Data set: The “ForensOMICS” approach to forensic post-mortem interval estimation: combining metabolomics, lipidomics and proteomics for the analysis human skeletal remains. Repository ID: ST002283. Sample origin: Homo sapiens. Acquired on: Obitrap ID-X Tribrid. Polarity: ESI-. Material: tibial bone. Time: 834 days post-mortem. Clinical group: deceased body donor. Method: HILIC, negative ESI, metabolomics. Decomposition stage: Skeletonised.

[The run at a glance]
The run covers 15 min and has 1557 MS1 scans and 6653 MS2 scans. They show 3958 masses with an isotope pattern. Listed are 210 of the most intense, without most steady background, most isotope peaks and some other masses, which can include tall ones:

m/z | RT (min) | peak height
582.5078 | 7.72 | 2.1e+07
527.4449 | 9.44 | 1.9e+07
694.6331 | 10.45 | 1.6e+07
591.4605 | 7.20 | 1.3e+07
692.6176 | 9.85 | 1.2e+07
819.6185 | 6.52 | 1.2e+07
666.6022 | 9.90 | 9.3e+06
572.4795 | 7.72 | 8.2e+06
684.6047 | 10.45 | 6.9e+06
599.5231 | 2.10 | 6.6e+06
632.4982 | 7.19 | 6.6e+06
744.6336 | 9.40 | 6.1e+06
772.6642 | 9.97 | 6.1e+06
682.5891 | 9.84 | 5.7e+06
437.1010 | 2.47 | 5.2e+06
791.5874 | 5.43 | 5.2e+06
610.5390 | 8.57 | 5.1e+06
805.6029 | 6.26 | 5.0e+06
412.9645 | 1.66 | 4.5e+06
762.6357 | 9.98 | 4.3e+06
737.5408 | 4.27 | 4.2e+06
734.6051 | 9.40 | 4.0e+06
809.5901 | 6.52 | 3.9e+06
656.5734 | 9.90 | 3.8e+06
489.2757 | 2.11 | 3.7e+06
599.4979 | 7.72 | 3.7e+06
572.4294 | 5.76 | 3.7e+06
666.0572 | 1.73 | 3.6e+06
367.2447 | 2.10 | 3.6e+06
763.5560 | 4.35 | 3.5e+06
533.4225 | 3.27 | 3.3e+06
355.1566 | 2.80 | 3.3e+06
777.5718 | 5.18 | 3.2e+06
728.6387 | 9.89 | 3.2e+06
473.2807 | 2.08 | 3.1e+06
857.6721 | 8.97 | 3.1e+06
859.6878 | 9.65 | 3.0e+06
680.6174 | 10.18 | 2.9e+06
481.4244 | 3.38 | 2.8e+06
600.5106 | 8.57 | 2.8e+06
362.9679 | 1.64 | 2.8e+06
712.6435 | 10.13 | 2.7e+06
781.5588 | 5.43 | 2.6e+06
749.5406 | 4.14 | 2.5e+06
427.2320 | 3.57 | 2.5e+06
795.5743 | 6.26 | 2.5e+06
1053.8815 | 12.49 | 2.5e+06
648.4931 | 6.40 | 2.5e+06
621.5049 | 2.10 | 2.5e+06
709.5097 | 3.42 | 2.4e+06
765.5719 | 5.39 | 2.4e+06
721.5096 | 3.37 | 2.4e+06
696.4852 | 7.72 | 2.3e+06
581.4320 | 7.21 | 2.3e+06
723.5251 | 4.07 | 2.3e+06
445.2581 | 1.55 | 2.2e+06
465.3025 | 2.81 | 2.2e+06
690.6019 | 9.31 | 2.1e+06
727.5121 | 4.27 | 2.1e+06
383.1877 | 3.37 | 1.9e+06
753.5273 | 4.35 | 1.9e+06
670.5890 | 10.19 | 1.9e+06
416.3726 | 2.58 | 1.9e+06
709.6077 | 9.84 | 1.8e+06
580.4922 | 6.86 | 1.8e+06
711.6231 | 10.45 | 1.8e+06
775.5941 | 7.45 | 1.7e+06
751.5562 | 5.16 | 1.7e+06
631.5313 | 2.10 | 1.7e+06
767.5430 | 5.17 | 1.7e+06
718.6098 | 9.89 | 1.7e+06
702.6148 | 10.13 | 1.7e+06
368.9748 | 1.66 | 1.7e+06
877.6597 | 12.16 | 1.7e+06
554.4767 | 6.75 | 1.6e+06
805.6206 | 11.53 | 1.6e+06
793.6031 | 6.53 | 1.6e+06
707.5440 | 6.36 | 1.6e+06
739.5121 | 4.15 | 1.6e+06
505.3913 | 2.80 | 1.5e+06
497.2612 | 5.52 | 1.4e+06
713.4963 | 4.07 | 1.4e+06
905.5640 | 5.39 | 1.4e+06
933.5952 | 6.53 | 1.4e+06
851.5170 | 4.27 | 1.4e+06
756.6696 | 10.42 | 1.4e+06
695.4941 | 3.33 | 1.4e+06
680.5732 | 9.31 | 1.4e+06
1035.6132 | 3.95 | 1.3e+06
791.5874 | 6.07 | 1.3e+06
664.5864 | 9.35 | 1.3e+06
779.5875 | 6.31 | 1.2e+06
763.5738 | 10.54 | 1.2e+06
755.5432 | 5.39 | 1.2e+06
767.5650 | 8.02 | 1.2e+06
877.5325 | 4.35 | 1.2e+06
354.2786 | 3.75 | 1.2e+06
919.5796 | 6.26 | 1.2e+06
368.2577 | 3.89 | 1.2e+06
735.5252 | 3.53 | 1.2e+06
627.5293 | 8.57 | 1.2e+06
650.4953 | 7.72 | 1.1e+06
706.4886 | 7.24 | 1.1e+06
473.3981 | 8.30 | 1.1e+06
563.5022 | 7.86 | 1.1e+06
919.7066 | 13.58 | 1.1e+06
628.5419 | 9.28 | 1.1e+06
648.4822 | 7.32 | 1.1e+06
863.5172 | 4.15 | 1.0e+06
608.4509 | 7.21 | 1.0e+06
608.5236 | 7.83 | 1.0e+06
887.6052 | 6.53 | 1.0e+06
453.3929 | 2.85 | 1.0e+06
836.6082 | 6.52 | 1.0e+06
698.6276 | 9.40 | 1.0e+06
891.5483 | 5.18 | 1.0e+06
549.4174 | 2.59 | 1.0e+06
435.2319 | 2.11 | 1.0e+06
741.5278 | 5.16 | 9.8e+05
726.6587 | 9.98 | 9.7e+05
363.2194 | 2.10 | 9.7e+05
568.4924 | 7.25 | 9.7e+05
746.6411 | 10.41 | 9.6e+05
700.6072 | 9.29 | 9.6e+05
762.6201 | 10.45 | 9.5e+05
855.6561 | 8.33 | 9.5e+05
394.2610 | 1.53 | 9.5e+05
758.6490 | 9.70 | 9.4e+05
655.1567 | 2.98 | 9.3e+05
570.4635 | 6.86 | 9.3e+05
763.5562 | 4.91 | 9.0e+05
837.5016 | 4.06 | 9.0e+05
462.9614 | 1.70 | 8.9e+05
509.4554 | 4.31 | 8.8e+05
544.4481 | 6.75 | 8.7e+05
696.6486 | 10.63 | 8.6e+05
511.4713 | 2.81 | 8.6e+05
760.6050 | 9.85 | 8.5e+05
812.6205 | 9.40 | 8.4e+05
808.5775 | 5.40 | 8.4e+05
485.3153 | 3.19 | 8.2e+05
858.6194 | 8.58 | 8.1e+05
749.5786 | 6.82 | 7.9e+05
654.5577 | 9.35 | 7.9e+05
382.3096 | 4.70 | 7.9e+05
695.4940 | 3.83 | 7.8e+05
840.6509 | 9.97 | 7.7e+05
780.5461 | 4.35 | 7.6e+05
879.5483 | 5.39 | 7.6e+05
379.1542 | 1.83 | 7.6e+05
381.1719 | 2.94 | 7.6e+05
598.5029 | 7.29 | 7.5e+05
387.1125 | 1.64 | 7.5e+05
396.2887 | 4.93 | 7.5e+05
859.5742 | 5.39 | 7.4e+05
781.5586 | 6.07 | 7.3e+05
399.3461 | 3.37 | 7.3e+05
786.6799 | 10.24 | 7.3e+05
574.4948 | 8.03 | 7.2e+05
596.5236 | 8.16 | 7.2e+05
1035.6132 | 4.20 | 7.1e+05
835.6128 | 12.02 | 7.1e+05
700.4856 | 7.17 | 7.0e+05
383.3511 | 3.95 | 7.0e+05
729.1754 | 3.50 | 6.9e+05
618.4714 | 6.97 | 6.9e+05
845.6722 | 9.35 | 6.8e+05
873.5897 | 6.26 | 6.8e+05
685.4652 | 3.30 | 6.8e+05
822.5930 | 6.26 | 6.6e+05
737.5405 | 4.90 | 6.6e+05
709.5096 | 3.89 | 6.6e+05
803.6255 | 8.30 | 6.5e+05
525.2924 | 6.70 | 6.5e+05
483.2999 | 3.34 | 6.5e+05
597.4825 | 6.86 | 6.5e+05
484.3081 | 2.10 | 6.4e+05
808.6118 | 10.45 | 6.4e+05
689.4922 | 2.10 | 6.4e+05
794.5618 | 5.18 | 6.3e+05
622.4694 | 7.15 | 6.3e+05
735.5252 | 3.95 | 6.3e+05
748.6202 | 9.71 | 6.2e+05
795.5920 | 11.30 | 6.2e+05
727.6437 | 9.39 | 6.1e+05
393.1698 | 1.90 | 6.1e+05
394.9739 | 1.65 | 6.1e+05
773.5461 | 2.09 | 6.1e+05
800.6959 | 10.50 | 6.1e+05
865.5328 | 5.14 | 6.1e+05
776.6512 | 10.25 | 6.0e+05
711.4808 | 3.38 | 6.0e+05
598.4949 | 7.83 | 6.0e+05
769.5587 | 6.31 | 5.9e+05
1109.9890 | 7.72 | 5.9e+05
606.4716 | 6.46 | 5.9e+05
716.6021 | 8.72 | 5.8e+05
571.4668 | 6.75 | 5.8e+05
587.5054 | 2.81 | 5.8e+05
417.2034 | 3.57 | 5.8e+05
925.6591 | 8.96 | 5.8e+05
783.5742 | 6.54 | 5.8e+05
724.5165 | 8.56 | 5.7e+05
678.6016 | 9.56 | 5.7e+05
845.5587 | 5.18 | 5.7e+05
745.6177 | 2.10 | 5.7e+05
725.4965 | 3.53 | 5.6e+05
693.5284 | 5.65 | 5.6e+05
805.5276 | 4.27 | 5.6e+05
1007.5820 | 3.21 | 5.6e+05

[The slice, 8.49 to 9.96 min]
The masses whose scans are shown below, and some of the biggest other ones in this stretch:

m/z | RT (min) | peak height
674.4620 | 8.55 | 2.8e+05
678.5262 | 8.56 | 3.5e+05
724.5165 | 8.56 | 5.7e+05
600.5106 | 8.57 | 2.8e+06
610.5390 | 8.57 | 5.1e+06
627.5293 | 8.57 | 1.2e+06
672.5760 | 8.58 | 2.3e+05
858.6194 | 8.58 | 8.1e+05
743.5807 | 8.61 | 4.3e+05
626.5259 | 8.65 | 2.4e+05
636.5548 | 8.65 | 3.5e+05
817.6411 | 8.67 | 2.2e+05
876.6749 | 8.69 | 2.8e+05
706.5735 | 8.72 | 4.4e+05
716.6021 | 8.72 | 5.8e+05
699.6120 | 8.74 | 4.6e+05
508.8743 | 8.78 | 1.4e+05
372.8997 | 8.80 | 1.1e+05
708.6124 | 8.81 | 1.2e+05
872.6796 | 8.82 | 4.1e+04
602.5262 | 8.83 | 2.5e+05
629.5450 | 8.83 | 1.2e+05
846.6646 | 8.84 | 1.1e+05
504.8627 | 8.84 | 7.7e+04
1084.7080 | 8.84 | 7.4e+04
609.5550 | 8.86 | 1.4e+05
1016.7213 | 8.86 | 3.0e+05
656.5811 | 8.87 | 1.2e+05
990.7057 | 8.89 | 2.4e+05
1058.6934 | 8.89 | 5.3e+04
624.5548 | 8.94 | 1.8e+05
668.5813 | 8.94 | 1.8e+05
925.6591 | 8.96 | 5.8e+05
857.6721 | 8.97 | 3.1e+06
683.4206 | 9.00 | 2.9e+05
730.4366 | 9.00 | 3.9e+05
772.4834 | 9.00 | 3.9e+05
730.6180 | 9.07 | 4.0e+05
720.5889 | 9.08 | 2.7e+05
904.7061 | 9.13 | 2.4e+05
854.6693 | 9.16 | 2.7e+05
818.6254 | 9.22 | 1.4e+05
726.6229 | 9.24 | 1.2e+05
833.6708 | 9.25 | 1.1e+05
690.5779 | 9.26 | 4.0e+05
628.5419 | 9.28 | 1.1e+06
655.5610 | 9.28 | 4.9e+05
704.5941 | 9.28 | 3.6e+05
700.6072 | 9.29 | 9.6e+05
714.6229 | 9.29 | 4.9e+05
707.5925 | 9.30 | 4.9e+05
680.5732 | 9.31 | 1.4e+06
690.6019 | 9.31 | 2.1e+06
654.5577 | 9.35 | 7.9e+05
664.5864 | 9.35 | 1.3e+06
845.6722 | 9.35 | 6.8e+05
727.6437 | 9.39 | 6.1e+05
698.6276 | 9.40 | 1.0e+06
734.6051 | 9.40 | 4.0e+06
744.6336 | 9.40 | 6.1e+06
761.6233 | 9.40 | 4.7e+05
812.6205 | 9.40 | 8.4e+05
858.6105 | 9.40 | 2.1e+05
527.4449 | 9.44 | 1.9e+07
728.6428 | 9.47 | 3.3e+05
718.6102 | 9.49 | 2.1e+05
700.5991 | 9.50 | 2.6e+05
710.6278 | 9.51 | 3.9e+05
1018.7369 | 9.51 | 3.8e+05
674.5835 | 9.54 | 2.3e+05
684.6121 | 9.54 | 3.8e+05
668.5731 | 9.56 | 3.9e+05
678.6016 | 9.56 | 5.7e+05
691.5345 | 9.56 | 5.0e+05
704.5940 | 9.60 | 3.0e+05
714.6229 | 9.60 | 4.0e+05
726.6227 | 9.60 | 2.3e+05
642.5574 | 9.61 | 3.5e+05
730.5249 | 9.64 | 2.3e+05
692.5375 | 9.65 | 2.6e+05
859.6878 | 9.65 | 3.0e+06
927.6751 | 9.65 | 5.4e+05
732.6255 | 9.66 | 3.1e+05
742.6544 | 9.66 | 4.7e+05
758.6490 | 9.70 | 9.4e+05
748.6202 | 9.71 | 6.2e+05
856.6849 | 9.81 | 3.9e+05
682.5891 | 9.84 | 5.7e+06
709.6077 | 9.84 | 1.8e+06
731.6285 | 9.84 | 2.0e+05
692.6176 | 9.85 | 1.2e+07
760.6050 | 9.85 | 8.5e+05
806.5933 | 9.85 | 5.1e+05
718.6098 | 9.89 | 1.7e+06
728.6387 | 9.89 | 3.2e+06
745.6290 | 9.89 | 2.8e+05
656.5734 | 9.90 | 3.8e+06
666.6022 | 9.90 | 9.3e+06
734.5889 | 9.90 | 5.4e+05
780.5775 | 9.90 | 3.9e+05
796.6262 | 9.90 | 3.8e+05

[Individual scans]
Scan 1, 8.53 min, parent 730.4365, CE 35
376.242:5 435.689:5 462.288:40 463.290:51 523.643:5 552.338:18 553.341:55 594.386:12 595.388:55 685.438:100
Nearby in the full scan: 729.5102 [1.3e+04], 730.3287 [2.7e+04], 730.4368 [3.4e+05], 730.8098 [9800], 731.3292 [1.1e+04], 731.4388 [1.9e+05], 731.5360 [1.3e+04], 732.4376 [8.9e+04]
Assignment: Formula candidates: C37H64NO13-, score 0.20.

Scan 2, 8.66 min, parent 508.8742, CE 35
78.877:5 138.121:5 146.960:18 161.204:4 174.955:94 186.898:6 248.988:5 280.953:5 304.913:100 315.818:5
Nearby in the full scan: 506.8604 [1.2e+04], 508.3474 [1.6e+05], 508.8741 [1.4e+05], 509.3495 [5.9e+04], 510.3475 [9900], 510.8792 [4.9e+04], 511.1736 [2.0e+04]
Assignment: Reads as inorganic or metal-containing ion. Estimated probability 0.80. The spectrum may be mixed.

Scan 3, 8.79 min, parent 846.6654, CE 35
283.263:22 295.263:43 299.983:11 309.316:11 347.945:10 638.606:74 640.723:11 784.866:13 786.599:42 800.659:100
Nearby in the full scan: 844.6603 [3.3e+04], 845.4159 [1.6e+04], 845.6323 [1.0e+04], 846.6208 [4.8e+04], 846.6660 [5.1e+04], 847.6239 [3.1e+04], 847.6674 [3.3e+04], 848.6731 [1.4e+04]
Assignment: Ion formula C47H92NO11-; adduct and structure open. Estimated probability 0.98.
Annotated peaks: 283.263 C18H35O2-; 295.263 C19H35O2-; 309.316 C21H41O-; 638.606 C40H80NO4-; 800.659 C46H90NO9-

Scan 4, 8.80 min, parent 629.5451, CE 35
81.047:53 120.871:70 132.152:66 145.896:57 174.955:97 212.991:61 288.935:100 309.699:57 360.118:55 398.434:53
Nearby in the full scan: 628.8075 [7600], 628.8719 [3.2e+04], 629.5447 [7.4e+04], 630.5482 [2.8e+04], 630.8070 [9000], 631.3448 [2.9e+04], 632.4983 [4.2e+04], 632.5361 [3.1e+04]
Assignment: Reads as inorganic or metal-containing ion. Estimated probability 0.65.

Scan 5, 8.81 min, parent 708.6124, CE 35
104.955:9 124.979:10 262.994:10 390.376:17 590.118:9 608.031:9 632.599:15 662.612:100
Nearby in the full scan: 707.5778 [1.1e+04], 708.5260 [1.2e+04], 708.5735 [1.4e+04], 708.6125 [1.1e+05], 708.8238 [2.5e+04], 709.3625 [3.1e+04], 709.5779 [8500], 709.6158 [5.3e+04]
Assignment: A weak lead: Cer 42:2;O3, C42H81NO4, [M+HCOO]-. Estimated probability 0.68.
Annotated peaks: 390.376 C26H48NO-; 632.599 C41H78NO3-; 662.612 C42H80NO4-

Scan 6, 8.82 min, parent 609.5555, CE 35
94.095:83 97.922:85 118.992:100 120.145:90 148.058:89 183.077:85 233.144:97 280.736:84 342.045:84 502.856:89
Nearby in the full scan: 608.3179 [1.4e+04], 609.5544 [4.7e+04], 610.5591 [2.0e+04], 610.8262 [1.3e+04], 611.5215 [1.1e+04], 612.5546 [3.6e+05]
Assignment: Ion formula probably C37H73N2O4-. This scan alone may not settle the call. Some main peaks are unassigned, so the spectrum may be mixed.

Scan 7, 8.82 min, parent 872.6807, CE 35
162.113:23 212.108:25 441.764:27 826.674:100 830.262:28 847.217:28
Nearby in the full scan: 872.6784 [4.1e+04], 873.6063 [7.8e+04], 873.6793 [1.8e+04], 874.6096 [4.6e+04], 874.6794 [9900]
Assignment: Ion formula probably C49H94NO11-. Estimated probability 0.69.
Annotated peaks: 162.113 C7H16NO3-; 212.108 C14H14NO-; 826.674 C48H92NO9-

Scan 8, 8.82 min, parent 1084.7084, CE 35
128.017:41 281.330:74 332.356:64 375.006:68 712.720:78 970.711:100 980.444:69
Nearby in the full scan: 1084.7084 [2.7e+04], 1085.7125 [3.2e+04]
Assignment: Ion formula probably C56H103NNaO17-. This ion alone may not settle the call. Some main peaks are unassigned, so the spectrum may be mixed.

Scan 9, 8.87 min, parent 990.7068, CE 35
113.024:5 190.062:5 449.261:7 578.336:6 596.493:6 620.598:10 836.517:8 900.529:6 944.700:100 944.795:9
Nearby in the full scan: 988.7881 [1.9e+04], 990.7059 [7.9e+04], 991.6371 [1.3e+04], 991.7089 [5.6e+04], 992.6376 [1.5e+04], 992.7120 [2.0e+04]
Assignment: Ion formula probably C53H100NO15-. This scan alone may not settle the call. Estimated probability 0.77.
Annotated peaks: 113.024 C5H5O3-; 578.336 C24H52NO14-; 596.493 C35H66NO6-; 620.598 C40H78NO3-; 944.700 C52H98NO13-

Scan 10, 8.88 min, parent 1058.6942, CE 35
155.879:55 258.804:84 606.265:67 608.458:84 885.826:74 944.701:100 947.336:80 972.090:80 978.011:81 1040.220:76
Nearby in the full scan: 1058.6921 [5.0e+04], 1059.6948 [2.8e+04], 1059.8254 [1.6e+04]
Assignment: Ion formula probably C54H101NNaO17-. This ion alone may not settle the call. Some main peaks are unassigned, so the spectrum may be mixed.

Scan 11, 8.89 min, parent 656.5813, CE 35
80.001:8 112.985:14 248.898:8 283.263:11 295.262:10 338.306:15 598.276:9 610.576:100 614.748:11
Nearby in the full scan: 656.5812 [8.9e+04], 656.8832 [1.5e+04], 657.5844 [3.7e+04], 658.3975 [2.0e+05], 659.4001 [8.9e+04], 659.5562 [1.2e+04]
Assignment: Ion formula C39H78NO6-; adduct and structure open. Estimated probability 1.00.
Annotated peaks: 283.263 C18H35O2-; 295.262 C19H35O2-; 338.306 C21H40NO2-; 610.576 C38H76NO4-

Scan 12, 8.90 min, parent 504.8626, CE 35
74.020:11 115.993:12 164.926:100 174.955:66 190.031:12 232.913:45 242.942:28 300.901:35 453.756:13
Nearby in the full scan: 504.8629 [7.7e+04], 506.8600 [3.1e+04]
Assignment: Reads as inorganic or metal-containing ion. Estimated probability 0.80.

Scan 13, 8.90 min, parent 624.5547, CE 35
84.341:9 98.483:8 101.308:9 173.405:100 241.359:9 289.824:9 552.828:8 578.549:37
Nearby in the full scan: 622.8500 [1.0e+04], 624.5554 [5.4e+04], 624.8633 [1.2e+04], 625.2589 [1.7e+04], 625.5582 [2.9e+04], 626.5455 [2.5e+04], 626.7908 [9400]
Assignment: Ion formula probably C38H74NO5-. Some main peaks are unassigned, so the spectrum may be mixed.

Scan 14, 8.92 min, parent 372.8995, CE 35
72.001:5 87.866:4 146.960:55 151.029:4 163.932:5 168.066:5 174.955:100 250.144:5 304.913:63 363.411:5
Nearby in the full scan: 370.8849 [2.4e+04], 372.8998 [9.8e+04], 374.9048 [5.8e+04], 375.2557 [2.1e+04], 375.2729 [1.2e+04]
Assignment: Reads as inorganic or metal-containing ion. Estimated probability 0.80.

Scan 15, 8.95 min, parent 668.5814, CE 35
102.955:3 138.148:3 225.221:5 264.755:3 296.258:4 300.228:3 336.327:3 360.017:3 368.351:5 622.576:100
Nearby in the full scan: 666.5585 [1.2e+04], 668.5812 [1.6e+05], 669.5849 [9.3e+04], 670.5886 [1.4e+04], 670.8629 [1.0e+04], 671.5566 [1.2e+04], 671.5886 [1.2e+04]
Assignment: Ion formula C40H78NO6-; adduct and structure open. Estimated probability 1.00.
Annotated peaks: 225.221 C15H29O-; 368.351 C23H46NO2-; 622.576 C39H76NO4-

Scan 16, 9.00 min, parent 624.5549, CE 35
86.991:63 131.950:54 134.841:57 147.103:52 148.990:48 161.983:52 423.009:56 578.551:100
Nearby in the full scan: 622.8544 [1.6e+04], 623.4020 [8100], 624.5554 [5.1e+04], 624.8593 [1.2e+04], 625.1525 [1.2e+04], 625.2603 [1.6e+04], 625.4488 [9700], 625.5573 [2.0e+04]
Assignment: Ion formula probably C38H74NO5-. Some main peaks are unassigned, so the spectrum may be mixed.

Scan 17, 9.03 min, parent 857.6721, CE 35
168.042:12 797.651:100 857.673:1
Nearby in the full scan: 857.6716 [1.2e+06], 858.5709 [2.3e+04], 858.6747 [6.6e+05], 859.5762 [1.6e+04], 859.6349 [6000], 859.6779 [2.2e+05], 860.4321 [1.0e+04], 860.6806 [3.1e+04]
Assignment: [M+HCOO]- of SM 42:2;O2, C47H93N2O6P. Estimated probability 1.00.
Annotated peaks: 168.042 C4H11NO4P-; 797.651 C46H90N2O6P-; 857.673 C48H94N2O8P- (precursor)

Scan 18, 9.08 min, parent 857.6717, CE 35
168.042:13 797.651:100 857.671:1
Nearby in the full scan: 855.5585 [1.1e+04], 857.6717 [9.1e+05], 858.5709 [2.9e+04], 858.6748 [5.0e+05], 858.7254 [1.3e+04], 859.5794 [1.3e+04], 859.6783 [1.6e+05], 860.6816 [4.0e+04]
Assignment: [M+HCOO]- of SM 42:2;O2, C47H93N2O6P. Estimated probability 1.00.
Annotated peaks: 168.042 C4H11NO4P-; 797.651 C46H90N2O6P-; 857.671 C48H94N2O8P- (precursor)

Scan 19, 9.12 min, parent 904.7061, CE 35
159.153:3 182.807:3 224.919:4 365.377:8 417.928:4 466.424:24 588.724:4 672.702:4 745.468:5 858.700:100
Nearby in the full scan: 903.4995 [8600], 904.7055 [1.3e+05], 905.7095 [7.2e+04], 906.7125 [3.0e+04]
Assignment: Ion formula C50H98NO12-; adduct and structure open. Estimated probability 1.00.
Annotated peaks: 365.377 C25H49O-; 466.424 C29H56NO3-; 672.702 C46H90NO-; 858.700 C49H96NO10-

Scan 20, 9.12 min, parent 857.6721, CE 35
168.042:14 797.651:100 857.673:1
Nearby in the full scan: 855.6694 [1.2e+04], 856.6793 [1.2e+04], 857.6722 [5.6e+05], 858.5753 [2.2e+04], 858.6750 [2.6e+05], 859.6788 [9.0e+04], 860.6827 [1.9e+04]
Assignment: [M+HCOO]- of SM 42:2;O2, C47H93N2O6P. Estimated probability 1.00.
Annotated peaks: 168.042 C4H11NO4P-; 797.651 C46H90N2O6P-; 857.673 C48H94N2O8P- (precursor)

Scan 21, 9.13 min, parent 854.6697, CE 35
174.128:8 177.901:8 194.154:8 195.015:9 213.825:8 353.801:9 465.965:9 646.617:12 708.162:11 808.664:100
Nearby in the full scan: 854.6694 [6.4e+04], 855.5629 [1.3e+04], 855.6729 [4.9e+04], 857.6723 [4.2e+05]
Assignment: Ion formula probably C49H92NO10-. This scan alone may not settle the call. Estimated probability 0.85.
Annotated peaks: 174.128 C12H16N-; 194.154 C12H20NO-; 195.015 C5H7O8-; 646.617 C42H80NO3-; 808.664 C48H90NO8-

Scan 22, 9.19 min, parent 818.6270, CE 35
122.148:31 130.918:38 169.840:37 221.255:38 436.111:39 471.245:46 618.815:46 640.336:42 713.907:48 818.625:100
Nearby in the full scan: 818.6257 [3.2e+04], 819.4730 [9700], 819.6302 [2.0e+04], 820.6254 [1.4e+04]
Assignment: Ion formula C45H89NO9P-; adduct and structure open. This scan alone may not settle the call. Some main peaks are unassigned, so the spectrum may be mixed.

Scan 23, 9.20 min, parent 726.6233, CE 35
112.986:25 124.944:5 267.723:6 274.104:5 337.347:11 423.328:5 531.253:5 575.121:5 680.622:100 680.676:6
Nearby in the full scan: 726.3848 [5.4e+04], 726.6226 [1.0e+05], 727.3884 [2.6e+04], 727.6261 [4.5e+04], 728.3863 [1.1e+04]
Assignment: C43H84NO7-; most likely C42H83NO5 as [M+HCOO]-. No structure assigned. Estimated probability 0.95. Class: Sphingolipids.
Annotated peaks: 337.347 C23H45O-; 423.328 C22H47O7-; 680.622 C42H82NO5-

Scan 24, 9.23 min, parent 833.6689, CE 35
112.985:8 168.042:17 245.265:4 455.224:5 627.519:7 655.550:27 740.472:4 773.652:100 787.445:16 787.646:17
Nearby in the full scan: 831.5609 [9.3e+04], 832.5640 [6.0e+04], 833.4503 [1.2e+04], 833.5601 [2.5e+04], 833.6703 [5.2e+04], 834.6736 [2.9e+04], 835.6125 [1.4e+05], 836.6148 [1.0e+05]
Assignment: Ion formula C46H94N2O8P-; adduct and structure open. Estimated probability 0.96.
Annotated peaks: 168.042 C4H11NO4P-; 773.652 C44H90N2O6P-

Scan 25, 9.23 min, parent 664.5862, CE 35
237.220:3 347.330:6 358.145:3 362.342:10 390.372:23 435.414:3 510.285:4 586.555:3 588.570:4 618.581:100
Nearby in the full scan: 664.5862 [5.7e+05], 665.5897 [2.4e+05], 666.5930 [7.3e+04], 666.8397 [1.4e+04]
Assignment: Ion formula C41H78NO5-; adduct and structure open. Estimated probability 1.00.
Annotated peaks: 347.330 C24H43O-; 362.342 C24H44NO-; 390.372 C26H48NO-; 588.570 C39H74NO2-; 618.581 C40H76NO3-

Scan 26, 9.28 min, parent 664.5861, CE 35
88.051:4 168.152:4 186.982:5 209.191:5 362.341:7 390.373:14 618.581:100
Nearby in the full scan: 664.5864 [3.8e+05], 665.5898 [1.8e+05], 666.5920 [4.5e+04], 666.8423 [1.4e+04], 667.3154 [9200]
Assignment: Ion formula C41H78NO5-; adduct and structure open. Estimated probability 1.00. Class: Sphingolipids.
Annotated peaks: 209.191 C14H25O-; 362.341 C24H44NO-; 390.373 C26H48NO-; 618.581 C40H76NO3-

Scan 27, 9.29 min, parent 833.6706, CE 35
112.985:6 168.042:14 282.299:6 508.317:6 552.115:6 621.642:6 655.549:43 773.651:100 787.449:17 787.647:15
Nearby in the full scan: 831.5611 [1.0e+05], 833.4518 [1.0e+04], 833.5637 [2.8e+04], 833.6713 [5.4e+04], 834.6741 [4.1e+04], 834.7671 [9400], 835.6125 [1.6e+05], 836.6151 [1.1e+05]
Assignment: SM 40:0;O2, C45H93N2O6P, [M+HCOO]-; sphingomyelin by its class-specific fragments. Sum composition; the individual chains are not resolved.
Annotated peaks: 168.042 C4H11NO4P-; 773.651 C44H90N2O6P-

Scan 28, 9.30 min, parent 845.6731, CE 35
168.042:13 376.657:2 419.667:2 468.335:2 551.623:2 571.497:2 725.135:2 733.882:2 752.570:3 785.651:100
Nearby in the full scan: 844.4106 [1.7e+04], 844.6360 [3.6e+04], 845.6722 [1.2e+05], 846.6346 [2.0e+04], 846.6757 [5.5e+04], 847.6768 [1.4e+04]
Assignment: Lipid: SM 41:1;O2 (C46H93N2O6P, [M+HCOO]-).
Annotated peaks: 168.042 C4H11NO4P-; 785.651 C45H90N2O6P-

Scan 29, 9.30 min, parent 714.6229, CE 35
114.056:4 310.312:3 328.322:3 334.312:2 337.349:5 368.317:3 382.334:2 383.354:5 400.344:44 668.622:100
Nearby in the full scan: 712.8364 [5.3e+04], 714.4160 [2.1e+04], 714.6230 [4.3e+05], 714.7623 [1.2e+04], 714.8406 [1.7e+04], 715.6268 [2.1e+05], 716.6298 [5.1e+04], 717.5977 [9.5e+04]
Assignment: Ion formula C42H84NO7-; adduct and structure open. Estimated probability 1.00. Class: Sphingolipids.
Annotated peaks: 114.056 C5H8NO2-; 337.349 C23H45O-; 383.354 C24H47O3-; 400.344 C23H46NO4-; 668.622 C41H82NO5-

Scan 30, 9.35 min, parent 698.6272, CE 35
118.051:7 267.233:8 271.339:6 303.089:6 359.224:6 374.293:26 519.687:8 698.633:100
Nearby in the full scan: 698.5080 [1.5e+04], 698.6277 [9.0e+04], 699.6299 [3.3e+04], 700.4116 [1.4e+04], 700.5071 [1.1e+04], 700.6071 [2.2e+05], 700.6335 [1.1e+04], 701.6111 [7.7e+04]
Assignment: Ion formula C42H84NO6-; adduct and structure open. Estimated probability 0.97. Class: Sphingolipids. This ion alone may not settle the call.
Annotated peaks: 118.051 C4H8NO3-; 267.233 C17H31O2-; 374.293 C20H40NO5-; 698.633 C42H84NO6- (precursor)

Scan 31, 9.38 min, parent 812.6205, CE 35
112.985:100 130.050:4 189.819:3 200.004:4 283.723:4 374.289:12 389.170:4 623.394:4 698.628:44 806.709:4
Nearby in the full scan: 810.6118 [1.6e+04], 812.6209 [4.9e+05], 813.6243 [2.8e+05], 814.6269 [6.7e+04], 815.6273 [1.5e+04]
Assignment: Appears at about the same time as scan 30, and together they fit one molecule, C42H85NO6, as [M-H]- there and [M+CF3COO]- here. Going by this scan only: Ion formula C44H87NNaO10-; adduct and structure open. This ion alone may not settle the call. Estimated probability 0.96.
Annotated peaks: 112.985 C2H2NaO4-; 374.289 C20H40NO5-; 698.628 C42H84NO6-

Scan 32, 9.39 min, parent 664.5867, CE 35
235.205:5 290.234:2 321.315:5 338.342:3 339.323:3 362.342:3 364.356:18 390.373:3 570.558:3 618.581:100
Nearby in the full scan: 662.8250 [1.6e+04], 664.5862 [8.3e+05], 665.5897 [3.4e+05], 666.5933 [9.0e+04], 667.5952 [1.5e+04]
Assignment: Ion formula C41H78NO5-; adduct and structure open. Estimated probability 1.00.
Annotated peaks: 235.205 C16H27O-; 321.315 C22H41O-; 364.356 C24H46NO-; 618.581 C40H76NO3-

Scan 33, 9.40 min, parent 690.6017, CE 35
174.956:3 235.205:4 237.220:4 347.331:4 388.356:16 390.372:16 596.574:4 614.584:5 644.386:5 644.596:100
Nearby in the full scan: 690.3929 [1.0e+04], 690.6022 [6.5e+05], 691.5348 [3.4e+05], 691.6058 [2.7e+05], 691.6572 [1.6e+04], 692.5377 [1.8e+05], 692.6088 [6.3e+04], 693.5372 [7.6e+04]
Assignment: Ion formula C43H80NO5-; adduct and structure open. Estimated probability 1.00.
Annotated peaks: 235.205 C16H27O-; 347.331 C24H43O-; 388.356 C26H46NO-; 390.372 C26H48NO-; 614.584 C41H76NO2-; 644.596 C42H78NO3-

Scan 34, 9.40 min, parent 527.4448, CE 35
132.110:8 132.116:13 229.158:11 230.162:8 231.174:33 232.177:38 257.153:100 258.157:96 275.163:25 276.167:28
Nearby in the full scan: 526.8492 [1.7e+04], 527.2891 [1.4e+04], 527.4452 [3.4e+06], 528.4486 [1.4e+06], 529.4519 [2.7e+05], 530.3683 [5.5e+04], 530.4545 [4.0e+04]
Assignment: C35H59O3-; most likely C35H60O3 as [M-H]-. No structure assigned. Estimated probability 0.99.
Chance of each structure for C35H60O3 [M-H]-: 43% CCCCCCCCCCCCCCCCCCOC(=O)C=Cc1cc(C(C)(C)C)c(O)c(C(C)(C)C)c1; 5% octadecyl 2-(3,5-ditert-butyl-2-hydroxyphenyl)prop-2-enoate, C=C(C(=O)OCCCCCCCCCCCCCCCCCC)c1cc(C(C)(C)C)cc(C(C)(C)C)c1O; 52% not listed
Annotated peaks: 229.158 C16H21O-; 231.174 C16H23O-; 257.153 C17H21O2-; 275.163 C17H23O3-

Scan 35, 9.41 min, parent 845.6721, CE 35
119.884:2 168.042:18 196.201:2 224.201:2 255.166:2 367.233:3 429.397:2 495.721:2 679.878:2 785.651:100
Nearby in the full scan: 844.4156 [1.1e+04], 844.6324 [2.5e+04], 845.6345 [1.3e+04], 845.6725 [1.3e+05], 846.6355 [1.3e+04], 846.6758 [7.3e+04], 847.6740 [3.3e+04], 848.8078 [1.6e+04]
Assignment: SM 41:1;O2, C46H93N2O6P, [M+HCOO]-; sphingomyelin by its class-specific fragments.
Annotated peaks: 168.042 C4H11NO4P-; 785.651 C45H90N2O6P-

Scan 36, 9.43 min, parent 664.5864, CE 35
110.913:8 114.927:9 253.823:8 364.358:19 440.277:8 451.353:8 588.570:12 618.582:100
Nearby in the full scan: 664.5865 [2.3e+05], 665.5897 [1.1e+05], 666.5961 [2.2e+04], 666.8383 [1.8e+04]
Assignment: Ion formula C41H78NO5-; adduct and structure open. Estimated probability 1.00.
Annotated peaks: 364.358 C24H46NO-; 588.570 C39H74NO2-; 618.582 C40H76NO3-

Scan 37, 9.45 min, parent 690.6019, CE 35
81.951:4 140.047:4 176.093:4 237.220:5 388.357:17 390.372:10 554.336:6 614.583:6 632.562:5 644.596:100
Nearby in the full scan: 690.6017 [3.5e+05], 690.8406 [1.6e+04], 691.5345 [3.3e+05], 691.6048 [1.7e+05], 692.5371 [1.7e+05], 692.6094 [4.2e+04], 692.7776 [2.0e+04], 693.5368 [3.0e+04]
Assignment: Ion formula C43H80NO5-; adduct and structure open. Estimated probability 1.00.
Annotated peaks: 176.093 C7H14NO4-; 237.220 C16H29O-; 388.357 C26H46NO-; 390.372 C26H48NO-; 614.583 C41H76NO2-; 632.562 C40H74NO4-; 644.596 C42H78NO3-

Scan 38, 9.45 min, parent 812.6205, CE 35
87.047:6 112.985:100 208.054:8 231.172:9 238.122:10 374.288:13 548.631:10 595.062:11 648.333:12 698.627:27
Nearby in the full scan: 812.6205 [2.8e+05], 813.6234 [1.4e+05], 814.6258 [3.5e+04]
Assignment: Comes out with scan 30, and together they fit one molecule, C42H85NO6, as [M-H]- there and [M+CF3COO]- here. From this scan alone: Ion formula C44H87NNaO10-; adduct and structure open. This ion alone may not settle the call. Estimated probability 0.92.
Annotated peaks: 112.985 C2H2NaO4-; 231.172 C14H24NaO-; 374.288 C20H40NO5-; 698.627 C42H84NO6-

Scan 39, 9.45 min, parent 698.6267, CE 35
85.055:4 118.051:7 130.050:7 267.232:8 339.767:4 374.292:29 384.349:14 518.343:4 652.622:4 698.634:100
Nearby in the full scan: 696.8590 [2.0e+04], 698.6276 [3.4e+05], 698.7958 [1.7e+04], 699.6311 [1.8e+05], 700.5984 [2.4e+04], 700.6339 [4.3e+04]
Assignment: Ion formula C42H84NO6-; adduct and structure open. Estimated probability 0.97. Class: Sphingolipids. This ion alone may not settle the call.
Annotated peaks: 118.051 C4H8NO3-; 130.050 C5H8NO3-; 267.232 C17H31O2-; 374.292 C20H40NO5-; 384.349 C23H46NO3-; 652.622 C41H82NO4-; 698.634 C42H84NO6- (precursor)

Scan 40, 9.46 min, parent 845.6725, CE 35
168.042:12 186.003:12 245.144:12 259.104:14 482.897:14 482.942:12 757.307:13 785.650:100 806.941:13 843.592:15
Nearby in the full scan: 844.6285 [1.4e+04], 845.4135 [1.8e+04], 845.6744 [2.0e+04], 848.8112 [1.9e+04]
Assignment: SM 41:1;O2, C46H93N2O6P, [M+HCOO]-; sphingomyelin by its class-specific fragments.
Annotated peaks: 168.042 C4H11NO4P-; 259.104 C7H20N2O6P-; 785.650 C45H90N2O6P-

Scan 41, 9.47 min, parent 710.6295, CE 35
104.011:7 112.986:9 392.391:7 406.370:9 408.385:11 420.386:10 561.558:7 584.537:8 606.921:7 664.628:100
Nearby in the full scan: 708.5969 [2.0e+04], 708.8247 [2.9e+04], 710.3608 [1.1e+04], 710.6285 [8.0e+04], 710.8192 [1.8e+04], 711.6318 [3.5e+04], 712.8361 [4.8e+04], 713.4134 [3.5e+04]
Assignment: Ion formula C43H84NO6-; adduct and structure open. Estimated probability 0.99. Class: Sphingolipids.
Annotated peaks: 392.391 C26H50NO-; 406.370 C26H48NO2-; 408.385 C26H50NO2-; 420.386 C27H50NO2-; 561.558 C38H73O2-; 664.628 C42H82NO4-

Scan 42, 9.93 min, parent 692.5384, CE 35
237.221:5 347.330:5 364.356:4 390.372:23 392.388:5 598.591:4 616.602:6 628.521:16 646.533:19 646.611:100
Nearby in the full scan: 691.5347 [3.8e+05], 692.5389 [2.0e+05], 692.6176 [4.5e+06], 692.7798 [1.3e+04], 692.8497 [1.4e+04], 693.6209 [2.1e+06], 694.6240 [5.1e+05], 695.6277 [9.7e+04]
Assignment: Reads as inorganic or metal-containing ion. This scan alone may not settle the call. Estimated probability 0.78. The spectrum may be mixed.

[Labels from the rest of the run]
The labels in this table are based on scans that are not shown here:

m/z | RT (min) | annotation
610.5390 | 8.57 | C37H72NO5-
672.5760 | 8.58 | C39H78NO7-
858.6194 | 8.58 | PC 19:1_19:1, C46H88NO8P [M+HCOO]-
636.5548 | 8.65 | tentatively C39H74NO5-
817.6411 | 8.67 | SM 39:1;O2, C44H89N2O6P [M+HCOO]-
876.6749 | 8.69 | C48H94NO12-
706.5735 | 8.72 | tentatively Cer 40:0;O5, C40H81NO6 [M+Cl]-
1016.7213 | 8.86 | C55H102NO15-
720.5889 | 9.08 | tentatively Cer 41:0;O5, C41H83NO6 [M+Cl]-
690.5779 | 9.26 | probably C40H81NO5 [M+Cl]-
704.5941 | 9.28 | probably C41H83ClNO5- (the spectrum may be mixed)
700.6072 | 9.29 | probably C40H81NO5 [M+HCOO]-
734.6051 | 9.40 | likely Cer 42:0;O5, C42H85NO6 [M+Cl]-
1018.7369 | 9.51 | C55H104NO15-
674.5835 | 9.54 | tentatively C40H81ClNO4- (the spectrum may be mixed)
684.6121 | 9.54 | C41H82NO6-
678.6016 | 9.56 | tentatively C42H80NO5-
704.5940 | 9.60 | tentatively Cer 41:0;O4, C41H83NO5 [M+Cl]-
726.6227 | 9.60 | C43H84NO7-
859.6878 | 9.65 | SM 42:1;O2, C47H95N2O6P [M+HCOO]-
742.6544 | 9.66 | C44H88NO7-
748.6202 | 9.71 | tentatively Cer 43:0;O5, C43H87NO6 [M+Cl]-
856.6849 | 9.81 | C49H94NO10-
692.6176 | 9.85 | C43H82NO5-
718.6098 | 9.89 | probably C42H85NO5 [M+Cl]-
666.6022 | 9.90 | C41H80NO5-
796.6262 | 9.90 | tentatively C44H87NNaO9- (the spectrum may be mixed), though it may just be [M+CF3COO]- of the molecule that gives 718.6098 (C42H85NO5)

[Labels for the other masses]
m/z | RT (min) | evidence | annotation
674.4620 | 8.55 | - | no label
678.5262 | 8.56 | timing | probably [M+HCOO+HCOONa]- of the molecule that gives 610.5390 (C36H71NO3)
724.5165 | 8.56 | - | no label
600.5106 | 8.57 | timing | probably [M+Cl]- of the molecule that gives 610.5390 (C36H71NO3)
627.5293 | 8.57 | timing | probably [M+NO3]- of the molecule that gives 610.5390 (C36H71NO3)
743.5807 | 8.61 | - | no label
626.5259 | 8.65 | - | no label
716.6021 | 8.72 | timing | probably [M+HCOO]- of the molecule that gives 706.5735 (tentatively Cer 40:0;O5)
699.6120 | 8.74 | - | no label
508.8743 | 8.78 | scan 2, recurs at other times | probably an inorganic or metal-containing ion (perhaps background, or a peak's tail)
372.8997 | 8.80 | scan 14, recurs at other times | probably an inorganic or metal-containing ion (perhaps background, or a peak's tail)
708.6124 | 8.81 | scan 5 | tentatively Cer 42:2;O3, C42H81NO4 [M+HCOO]-
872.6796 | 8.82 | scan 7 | tentatively C49H94NO11-
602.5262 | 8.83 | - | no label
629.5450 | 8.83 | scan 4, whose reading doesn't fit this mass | no label
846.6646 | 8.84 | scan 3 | C47H92NO11-
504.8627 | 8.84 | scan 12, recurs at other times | probably an inorganic or metal-containing ion (perhaps background, or a peak's tail)
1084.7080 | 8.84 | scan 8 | tentatively C56H103NNaO17- (the spectrum may be mixed)
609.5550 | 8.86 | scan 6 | tentatively C37H73N2O4- (the spectrum may be mixed)
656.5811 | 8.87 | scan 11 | C39H78NO6-
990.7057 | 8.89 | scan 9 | tentatively C53H100NO15-
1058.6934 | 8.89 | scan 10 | tentatively C54H101NNaO17- (the spectrum may be mixed)
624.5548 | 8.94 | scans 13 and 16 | tentatively C38H74NO5- (the spectrum may be mixed)
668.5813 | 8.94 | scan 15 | C40H78NO6-
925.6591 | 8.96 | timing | probably [M+HCOO+HCOONa]- of the molecule that gives 857.6721 (SM 42:2;O2)
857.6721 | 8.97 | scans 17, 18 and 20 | SM 42:2;O2, C47H93N2O6P [M+HCOO]-
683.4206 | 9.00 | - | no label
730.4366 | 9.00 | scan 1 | no label
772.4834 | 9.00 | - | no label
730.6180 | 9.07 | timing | probably [M+HCOO]- of the molecule that gives 720.5889 (tentatively Cer 41:0;O5)
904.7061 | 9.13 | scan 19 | C50H98NO12-
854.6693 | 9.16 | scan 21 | tentatively C49H92NO10-
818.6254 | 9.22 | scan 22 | probably C45H89NO9P- (the spectrum may be mixed)
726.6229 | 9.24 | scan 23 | probably C42H83NO5 [M+HCOO]-
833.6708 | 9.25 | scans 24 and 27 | SM 40:0;O2, C45H93N2O6P [M+HCOO]-
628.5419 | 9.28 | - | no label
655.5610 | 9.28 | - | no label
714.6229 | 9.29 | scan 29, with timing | probably [M+HCOO]- of the molecule that gives 704.5941 (C41H83NO5)
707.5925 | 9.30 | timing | probably [M+NO3]- of the molecule that gives 690.6019 (C42H79NO3)
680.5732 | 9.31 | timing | probably [M+Cl]- of the molecule that gives 690.6019 (C42H79NO3)
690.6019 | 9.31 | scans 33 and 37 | C43H80NO5-, which with 680.5732 and 707.5925 fits [M+HCOO]- of C42H79NO3
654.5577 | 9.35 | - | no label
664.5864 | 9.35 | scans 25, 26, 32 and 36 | C41H78NO5-
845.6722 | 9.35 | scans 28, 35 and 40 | SM 41:1;O2, C46H93N2O6P [M+HCOO]-
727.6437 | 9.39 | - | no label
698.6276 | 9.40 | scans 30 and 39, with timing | probably [M-H]- of the molecule that gives 734.6051 (likely Cer 42:0;O5)
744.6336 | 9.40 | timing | probably [M+HCOO]- of the molecule that gives 734.6051 (likely Cer 42:0;O5)
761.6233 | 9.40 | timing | probably [M+NO3]- of the molecule that gives 734.6051 (likely Cer 42:0;O5)
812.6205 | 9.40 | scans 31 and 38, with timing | probably C44H87NNaO10-, though it may just be [M+CF3COO]- of the molecule that gives 734.6051 (likely Cer 42:0;O5)
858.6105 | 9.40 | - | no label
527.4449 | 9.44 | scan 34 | probably C35H60O3 [M-H]-
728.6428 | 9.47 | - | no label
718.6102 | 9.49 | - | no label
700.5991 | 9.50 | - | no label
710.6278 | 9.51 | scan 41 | C43H84NO6-
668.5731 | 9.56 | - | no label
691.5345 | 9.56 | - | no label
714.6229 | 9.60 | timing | probably [M+HCOO]- of the molecule that gives 704.5940 (tentatively Cer 41:0;O4)
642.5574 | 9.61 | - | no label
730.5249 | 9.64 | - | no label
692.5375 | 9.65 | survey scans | probably an isotope peak of 691.5345
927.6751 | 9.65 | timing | probably [M+HCOO+HCOONa]- of the molecule that gives 859.6878 (SM 42:1;O2)
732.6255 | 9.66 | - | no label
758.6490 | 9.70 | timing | probably [M+HCOO]- of the molecule that gives 748.6202 (tentatively Cer 43:0;O5)
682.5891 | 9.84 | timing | probably [M+Cl]- of the molecule that gives 692.6176 (C42H81NO3)
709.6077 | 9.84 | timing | probably [M+NO3]- of the molecule that gives 692.6176 (C42H81NO3)
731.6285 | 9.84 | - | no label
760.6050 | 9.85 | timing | probably [M+HCOO+HCOONa]- of the molecule that gives 692.6176 (C42H81NO3)
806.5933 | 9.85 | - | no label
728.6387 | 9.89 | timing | probably [M+HCOO]- of the molecule that gives 718.6098 (C42H85NO5)
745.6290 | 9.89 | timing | probably [M+NO3]- of the molecule that gives 718.6098 (C42H85NO5)
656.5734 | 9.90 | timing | probably [M+Cl]- of the molecule that gives 666.6022 (C40H79NO3)
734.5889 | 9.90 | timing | probably [M+HCOO+HCOONa]- of the molecule that gives 666.6022 (C40H79NO3)
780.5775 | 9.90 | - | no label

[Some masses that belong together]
- At 8.57 min, 4 masses probably come from one molecule, C36H71NO3: 610.5390 [M+HCOO]-, 600.5106 [M+Cl]-, 627.5293 [M+NO3]- and 678.5262 [M+HCOO+HCOONa]-.
- At 8.72 min, 2 masses probably come from one molecule, tentatively Cer 40:0;O5 (C40H81NO6): 706.5735 [M+Cl]- and 716.6021 [M+HCOO]-.
- At 8.97 min, 2 masses probably come from one molecule, SM 42:2;O2 (C47H93N2O6P): 857.6721 [M+HCOO]- and 925.6591 [M+HCOO+HCOONa]-.
- At 9.08 min, 2 masses probably come from one molecule, tentatively Cer 41:0;O5 (C41H83NO6): 720.5889 [M+Cl]- and 730.6180 [M+HCOO]-.
- At 9.28 min, 2 masses probably come from one molecule, C41H83NO5: 704.5941 [M+Cl]- and 714.6229 [M+HCOO]-.
- At 9.31 min, 3 masses probably come from one molecule, C42H79NO3: 690.6019 [M+HCOO]-, 680.5732 [M+Cl]- and 707.5925 [M+NO3]-.
- At 9.40 min, 4 masses probably come from one molecule, likely Cer 42:0;O5 (C42H85NO6): 734.6051 [M+Cl]-, 698.6276 [M-H]-, 744.6336 [M+HCOO]- and 761.6233 [M+NO3]-.
- At 9.60 min, 2 masses probably come from one molecule, tentatively Cer 41:0;O4 (C41H83NO5): 704.5940 [M+Cl]- and 714.6229 [M+HCOO]-.
- At 9.65 min, 2 masses probably come from one molecule, SM 42:1;O2 (C47H95N2O6P): 859.6878 [M+HCOO]- and 927.6751 [M+HCOO+HCOONa]-.
- At 9.71 min, 2 masses probably come from one molecule, tentatively Cer 43:0;O5 (C43H87NO6): 748.6202 [M+Cl]- and 758.6490 [M+HCOO]-.
- At 9.85 min, 4 masses probably come from one molecule, C42H81NO3: 692.6176 [M+HCOO]-, 682.5891 [M+Cl]-, 709.6077 [M+NO3]- and 760.6050 [M+HCOO+HCOONa]-.
- At 9.89 min, 3 masses probably come from one molecule, C42H85NO5: 718.6098 [M+Cl]-, 728.6387 [M+HCOO]- and 745.6290 [M+NO3]-.
- At 9.90 min, 3 masses probably come from one molecule, C40H79NO3: 666.6022 [M+HCOO]-, 656.5734 [M+Cl]- and 734.5889 [M+HCOO+HCOONa]-.